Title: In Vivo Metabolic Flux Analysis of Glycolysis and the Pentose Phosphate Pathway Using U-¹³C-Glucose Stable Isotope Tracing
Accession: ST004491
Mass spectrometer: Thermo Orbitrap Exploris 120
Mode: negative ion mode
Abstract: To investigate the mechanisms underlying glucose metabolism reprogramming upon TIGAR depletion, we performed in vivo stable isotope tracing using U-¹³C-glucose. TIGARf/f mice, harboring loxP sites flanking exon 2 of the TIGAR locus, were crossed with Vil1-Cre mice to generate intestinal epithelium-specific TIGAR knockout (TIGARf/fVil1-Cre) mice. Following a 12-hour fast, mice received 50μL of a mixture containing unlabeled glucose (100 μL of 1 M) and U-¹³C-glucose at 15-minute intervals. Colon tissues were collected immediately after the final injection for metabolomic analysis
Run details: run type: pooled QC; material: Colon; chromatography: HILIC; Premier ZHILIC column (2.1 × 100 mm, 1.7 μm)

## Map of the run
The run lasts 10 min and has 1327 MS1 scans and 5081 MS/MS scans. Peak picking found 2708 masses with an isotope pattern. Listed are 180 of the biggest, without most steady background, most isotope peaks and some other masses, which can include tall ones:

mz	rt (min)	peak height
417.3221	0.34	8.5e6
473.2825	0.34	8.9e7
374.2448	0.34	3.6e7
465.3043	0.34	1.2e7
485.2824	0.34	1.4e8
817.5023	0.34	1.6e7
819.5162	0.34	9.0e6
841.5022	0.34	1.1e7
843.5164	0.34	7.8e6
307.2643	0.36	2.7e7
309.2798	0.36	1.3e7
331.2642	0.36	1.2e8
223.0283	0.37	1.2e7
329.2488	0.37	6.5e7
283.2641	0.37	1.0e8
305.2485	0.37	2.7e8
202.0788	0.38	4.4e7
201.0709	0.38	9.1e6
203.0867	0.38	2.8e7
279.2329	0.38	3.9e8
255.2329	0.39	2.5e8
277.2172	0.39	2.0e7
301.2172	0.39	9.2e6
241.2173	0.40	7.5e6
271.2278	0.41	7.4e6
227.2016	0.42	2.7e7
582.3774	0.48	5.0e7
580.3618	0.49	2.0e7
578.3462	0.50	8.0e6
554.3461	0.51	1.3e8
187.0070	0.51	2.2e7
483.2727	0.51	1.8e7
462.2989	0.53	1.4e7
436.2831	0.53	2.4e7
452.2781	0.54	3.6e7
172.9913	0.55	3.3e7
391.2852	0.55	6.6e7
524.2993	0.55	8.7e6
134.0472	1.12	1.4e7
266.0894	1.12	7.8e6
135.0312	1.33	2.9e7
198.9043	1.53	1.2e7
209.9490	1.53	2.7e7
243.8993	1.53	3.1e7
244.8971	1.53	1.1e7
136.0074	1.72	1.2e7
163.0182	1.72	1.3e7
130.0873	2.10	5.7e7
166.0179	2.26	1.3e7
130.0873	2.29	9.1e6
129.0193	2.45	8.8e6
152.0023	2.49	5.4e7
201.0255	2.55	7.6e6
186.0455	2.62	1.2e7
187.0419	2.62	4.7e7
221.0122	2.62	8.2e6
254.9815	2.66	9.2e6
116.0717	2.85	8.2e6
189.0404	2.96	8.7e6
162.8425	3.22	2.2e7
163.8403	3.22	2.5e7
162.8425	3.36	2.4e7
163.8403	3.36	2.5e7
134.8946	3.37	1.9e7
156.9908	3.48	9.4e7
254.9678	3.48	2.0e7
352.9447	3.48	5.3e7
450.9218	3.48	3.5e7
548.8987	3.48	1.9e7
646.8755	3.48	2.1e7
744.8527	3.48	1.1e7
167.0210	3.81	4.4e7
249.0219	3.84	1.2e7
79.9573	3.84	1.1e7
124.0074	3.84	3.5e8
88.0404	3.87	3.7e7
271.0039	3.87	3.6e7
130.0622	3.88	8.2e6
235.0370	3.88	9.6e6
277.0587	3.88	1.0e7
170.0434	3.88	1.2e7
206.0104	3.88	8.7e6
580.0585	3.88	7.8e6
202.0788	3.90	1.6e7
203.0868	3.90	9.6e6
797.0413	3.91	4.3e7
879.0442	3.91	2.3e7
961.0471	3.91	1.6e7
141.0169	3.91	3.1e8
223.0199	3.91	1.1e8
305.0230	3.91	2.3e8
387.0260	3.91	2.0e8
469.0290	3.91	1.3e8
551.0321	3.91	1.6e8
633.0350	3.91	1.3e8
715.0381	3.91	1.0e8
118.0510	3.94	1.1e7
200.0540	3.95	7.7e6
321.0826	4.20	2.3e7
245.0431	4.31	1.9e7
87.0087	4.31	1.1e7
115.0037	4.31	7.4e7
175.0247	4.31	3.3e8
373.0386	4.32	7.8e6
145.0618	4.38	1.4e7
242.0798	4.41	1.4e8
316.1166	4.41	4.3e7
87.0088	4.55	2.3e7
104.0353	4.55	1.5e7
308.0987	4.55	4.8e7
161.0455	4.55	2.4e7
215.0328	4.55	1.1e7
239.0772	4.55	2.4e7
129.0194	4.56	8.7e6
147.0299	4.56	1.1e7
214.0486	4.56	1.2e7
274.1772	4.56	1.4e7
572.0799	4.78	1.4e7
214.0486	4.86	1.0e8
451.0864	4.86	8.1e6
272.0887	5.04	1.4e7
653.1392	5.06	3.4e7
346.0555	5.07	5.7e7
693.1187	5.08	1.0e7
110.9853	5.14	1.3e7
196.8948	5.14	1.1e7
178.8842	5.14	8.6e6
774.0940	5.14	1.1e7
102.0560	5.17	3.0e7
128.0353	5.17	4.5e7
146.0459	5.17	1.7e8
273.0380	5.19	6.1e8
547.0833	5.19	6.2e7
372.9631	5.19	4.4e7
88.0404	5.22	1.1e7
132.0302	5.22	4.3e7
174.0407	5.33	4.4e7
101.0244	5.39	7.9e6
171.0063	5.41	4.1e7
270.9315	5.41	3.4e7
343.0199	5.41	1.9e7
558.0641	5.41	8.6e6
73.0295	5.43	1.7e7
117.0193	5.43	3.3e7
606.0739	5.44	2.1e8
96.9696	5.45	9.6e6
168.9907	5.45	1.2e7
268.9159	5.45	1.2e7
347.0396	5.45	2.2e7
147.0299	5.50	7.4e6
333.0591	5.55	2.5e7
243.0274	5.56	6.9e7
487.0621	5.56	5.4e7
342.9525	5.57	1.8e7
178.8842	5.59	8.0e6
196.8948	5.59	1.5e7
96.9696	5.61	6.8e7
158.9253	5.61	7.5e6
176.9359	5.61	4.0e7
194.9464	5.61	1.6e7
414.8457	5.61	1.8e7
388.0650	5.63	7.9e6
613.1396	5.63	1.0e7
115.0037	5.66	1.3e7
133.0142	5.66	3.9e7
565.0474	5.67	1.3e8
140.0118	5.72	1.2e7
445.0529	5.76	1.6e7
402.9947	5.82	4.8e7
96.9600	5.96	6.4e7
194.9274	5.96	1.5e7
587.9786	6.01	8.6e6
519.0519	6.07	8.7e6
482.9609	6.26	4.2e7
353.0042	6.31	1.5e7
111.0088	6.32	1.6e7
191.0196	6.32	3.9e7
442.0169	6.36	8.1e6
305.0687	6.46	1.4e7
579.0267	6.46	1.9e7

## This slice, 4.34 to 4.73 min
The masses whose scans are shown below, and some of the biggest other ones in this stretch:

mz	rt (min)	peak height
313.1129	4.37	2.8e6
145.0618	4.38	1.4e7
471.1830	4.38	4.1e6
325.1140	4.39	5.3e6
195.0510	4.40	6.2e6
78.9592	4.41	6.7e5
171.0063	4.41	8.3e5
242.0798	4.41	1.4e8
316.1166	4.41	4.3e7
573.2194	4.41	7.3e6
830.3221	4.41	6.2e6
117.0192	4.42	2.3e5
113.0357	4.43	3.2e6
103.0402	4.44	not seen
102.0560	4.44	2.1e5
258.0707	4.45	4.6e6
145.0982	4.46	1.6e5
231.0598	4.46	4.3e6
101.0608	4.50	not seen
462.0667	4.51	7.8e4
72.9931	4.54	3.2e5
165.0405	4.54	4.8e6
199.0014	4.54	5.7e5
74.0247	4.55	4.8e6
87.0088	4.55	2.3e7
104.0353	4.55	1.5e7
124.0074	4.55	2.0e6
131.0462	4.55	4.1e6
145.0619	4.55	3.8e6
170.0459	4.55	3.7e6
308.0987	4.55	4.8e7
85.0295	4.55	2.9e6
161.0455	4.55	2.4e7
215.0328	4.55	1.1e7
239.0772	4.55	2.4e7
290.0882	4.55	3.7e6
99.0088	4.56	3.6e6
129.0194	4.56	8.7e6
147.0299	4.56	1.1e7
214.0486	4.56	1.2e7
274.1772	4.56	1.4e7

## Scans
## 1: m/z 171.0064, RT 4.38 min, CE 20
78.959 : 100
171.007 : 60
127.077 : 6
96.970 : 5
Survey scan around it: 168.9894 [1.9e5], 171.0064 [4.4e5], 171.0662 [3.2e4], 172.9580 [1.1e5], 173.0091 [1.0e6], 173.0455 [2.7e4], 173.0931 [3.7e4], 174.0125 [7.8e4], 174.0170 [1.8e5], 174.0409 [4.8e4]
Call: Ion formula probably C3H8O6P-. This scan alone may not settle the call. Confidence 0.75.
Fragment ions: 78.959 = O3P- loss of C3H8O3; 96.970 = H2O4P- loss of C3H6O2; 171.007 = C3H8O6P- precursor

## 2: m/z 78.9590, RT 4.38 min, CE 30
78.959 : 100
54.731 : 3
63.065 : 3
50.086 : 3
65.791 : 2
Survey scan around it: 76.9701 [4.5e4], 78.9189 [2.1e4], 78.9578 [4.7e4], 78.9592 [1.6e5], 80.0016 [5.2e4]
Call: Composition O3P-; not identified further. Possibly formed in the source.

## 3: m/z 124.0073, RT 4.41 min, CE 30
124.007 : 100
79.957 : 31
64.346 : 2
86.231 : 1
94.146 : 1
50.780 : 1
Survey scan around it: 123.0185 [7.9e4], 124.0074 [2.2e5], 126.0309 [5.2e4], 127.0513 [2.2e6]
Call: Likely formula C2H7NO3S ([M-H]-, ion C2H6NO3S-). This scan alone may not settle the call. Confidence 0.91.
Possible structures for C2H7NO3S [M-H]- (probability): Taurine, NCCS(=O)(=O)O, p=27%; something else, p=73%

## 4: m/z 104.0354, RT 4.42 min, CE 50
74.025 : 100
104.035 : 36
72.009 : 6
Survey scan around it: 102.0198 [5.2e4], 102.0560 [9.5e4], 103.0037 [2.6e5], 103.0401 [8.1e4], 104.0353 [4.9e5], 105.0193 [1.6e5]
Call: C3H7NO3, seen as [M-H]-; assigned to SERINE, NC(CO)C(=O)O. Confidence 0.91. Class: Carboxylic acids and derivatives.
Fragment ions: 72.009 = C2H2NO2- loss of CH4O; 74.025 = C2H4NO2- glycinate; 104.035 = C3H6NO3- precursor
Possible structures for C3H7NO3 [M-H]- (probability): SERINE, NC(CO)C(=O)O, p=91%; something else, p=9%

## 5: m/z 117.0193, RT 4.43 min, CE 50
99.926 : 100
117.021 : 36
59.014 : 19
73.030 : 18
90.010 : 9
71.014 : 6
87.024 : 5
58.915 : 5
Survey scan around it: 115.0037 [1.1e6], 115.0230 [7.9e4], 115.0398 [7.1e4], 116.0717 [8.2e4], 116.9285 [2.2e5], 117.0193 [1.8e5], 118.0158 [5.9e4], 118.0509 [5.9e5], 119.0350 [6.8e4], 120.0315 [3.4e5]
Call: Composition C4H5O4-; not identified further. The spectrum may be mixed.

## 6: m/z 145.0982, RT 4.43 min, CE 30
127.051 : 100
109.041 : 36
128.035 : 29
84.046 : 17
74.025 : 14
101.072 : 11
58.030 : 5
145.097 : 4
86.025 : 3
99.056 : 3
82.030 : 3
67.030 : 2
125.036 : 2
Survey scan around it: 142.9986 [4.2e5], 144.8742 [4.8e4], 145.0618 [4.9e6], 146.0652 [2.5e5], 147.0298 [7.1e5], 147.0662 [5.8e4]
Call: Composition C6H13N2O2-; not identified further. The spectrum may be mixed.

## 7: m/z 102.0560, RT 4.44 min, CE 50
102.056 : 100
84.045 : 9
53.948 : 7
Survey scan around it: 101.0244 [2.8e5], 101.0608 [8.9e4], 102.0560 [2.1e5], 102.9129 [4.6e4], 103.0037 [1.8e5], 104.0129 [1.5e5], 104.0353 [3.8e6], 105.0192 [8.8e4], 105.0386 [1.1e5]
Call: Composition C4H8NO2-; not identified further. This scan alone may not settle the call. Confidence 0.90.
Fragment ions: 84.045 = C4H6NO- loss of H2O; 102.056 = C4H8NO2- precursor

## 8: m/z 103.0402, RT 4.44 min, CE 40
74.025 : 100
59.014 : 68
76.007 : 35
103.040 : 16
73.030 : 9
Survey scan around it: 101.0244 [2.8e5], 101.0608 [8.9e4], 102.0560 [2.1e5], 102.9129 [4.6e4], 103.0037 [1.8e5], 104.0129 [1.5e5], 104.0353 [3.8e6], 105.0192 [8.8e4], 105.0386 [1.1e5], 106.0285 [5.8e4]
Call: Composition C4H7O3-; not identified further.

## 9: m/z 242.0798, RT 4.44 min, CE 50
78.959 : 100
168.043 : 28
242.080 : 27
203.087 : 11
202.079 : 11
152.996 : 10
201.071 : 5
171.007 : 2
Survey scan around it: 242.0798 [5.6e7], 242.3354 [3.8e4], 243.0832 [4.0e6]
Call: Composition C7H17NO6P-; not identified further. Confidence 1.00.
Fragment ions: 78.959 = O3P- loss of C7H17NO3; 152.996 = C3H6O5P- loss of C4H11NO; 168.043 = C4H11NO4P- loss of C3H6O2; 242.080 = C7H17NO6P- precursor

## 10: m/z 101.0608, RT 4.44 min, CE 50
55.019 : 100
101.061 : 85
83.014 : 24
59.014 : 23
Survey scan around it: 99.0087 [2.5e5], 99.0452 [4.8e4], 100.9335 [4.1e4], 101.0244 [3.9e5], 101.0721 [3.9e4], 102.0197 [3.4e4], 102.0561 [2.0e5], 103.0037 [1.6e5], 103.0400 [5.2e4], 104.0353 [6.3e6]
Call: [M-H]- of C5H10O2; best candidate, uncertain: Ethyl propionate, CCOC(=O)CC. Confidence 0.62.
Fragment ions: 55.019 = C3H3O- loss of C2H6O; 59.014 = C2H3O2- loss of C3H6; 101.061 = C5H9O2- precursor
Possible structures for C5H10O2 [M-H]- (probability): Ethyl propionate, CCOC(=O)CC, p=62%; 2-methylbutanoate, CCC(C)C(=O)O, p=4%; something else, p=34%

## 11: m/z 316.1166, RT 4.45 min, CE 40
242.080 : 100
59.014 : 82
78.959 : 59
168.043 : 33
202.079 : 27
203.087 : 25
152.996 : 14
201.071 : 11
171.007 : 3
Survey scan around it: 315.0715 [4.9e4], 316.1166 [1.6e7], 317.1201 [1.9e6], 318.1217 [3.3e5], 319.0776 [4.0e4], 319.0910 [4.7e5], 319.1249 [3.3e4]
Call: Composition C10H23NO8P-; not identified further. Confidence 1.00. Class: Glycerophospholipids.
Fragment ions: 59.014 = C2H3O2-; 78.959 = O3P-; 152.996 = C3H6O5P- loss of C7H17NO3; 168.043 = C4H11NO4P- loss of C6H12O4; 242.080 = C7H17NO6P- loss of C3H6O2

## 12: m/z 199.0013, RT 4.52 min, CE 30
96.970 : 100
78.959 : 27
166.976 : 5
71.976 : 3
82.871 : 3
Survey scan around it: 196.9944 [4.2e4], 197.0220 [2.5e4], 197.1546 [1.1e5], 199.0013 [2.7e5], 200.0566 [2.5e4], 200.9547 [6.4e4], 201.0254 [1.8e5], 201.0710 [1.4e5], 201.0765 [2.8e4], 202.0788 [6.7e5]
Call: Composition C4H8O7P-; not identified further. Confidence 1.00.
Fragment ions: 78.959 = O3P- loss of C4H8O4; 96.970 = H2O4P- loss of C4H6O3; 166.976 = C3H4O6P- loss of CH4O

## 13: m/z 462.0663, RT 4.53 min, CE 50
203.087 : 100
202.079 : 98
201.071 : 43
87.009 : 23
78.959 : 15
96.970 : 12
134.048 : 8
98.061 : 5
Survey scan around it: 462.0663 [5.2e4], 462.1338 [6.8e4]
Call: Probably not a sample metabolite as such: copper adduct ion, CuC14H25NO12-. Confidence 0.53. The spectrum may be mixed.

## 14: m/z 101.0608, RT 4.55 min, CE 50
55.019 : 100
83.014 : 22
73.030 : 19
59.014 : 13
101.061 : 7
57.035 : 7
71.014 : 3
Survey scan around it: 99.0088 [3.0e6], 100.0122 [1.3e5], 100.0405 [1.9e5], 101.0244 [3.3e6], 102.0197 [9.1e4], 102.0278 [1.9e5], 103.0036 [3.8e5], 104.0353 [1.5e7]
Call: Likely formula C5H10O2 ([M-H]-, ion C5H9O2-). Confidence 0.97.
Fragment ions: 55.019 = C3H3O- loss of C2H6O; 57.035 = C3H5O- loss of C2H4O; 59.014 = C2H3O2- loss of C3H6; 73.030 = C3H5O2- loss of C2H4; 101.061 = C5H9O2- precursor
Possible structures for C5H10O2 [M-H]- (probability): 2-methylbutanoate, CCC(C)C(=O)O, p=22%; Pivalic acid, CC(C)(C)C(=O)O, p=15%; Ethyl propionate, CCOC(=O)CC, p=8%; something else, p=55%

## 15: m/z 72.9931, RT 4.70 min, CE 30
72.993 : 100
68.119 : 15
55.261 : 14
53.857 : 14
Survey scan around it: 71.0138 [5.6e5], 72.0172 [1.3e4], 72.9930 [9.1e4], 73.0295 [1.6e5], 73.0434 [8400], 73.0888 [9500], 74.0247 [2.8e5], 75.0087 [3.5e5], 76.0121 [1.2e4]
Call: Composition C2HO3-; not identified further. Possibly formed in the source. The spectrum may be mixed.

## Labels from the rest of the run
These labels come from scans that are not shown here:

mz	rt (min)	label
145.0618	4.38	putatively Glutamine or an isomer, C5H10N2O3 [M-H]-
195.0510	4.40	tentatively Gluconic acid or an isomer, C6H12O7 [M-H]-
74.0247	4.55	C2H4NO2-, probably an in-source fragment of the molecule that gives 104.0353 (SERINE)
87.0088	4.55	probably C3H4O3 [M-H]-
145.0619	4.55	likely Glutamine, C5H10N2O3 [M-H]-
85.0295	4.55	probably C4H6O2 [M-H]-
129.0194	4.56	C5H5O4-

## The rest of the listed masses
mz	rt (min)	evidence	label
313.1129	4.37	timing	probably [2M+Na-2H]- of the molecule that gives 145.0618 (putatively Glutamine or an isomer)
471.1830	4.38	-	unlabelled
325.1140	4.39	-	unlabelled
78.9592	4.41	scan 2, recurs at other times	probably O3P- (perhaps background, or a peak's tail)
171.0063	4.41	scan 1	tentatively C3H8O6P-
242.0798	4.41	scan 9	C7H17NO6P-
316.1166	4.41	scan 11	C10H23NO8P-
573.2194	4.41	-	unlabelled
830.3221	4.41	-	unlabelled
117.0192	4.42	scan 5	probably C4H5O4- (the spectrum may be mixed)
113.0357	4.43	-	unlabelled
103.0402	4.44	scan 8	probably C4H7O3- (not in the survey scan, so doubtful)
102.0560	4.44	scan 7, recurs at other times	probably C4H8NO2- (perhaps background, or a peak's tail)
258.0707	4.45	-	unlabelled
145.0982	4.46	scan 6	probably C6H13N2O2- (the spectrum may be mixed)
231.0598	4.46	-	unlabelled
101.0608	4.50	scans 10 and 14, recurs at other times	tentatively Ethyl propionate, C5H10O2 [M-H]- (not in the survey scan, so doubtful) (perhaps background, or a peak's tail)
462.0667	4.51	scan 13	probably a copper adduct ion
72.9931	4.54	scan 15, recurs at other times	probably C2HO3- (the spectrum may be mixed) (perhaps background, or a peak's tail)
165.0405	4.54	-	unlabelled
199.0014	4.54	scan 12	C4H8O7P-
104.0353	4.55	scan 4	SERINE, C3H7NO3 [M-H]-
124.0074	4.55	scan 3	probably C2H7NO3S [M-H]-
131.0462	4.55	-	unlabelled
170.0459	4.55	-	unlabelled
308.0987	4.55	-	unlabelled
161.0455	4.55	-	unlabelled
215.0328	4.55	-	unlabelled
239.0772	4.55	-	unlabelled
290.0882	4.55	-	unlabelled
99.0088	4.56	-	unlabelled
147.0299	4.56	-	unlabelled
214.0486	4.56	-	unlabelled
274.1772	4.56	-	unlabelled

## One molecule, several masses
- At 4.38 min, 2 masses probably come from one molecule, putatively Glutamine or an isomer (C5H10N2O3): 145.0618 [M-H]- and 313.1129 [2M+Na-2H]-.
- At 4.55 min, 2 masses probably come from one molecule, SERINE (C3H7NO3): 104.0353 [M-H]- and 74.0247 fragment.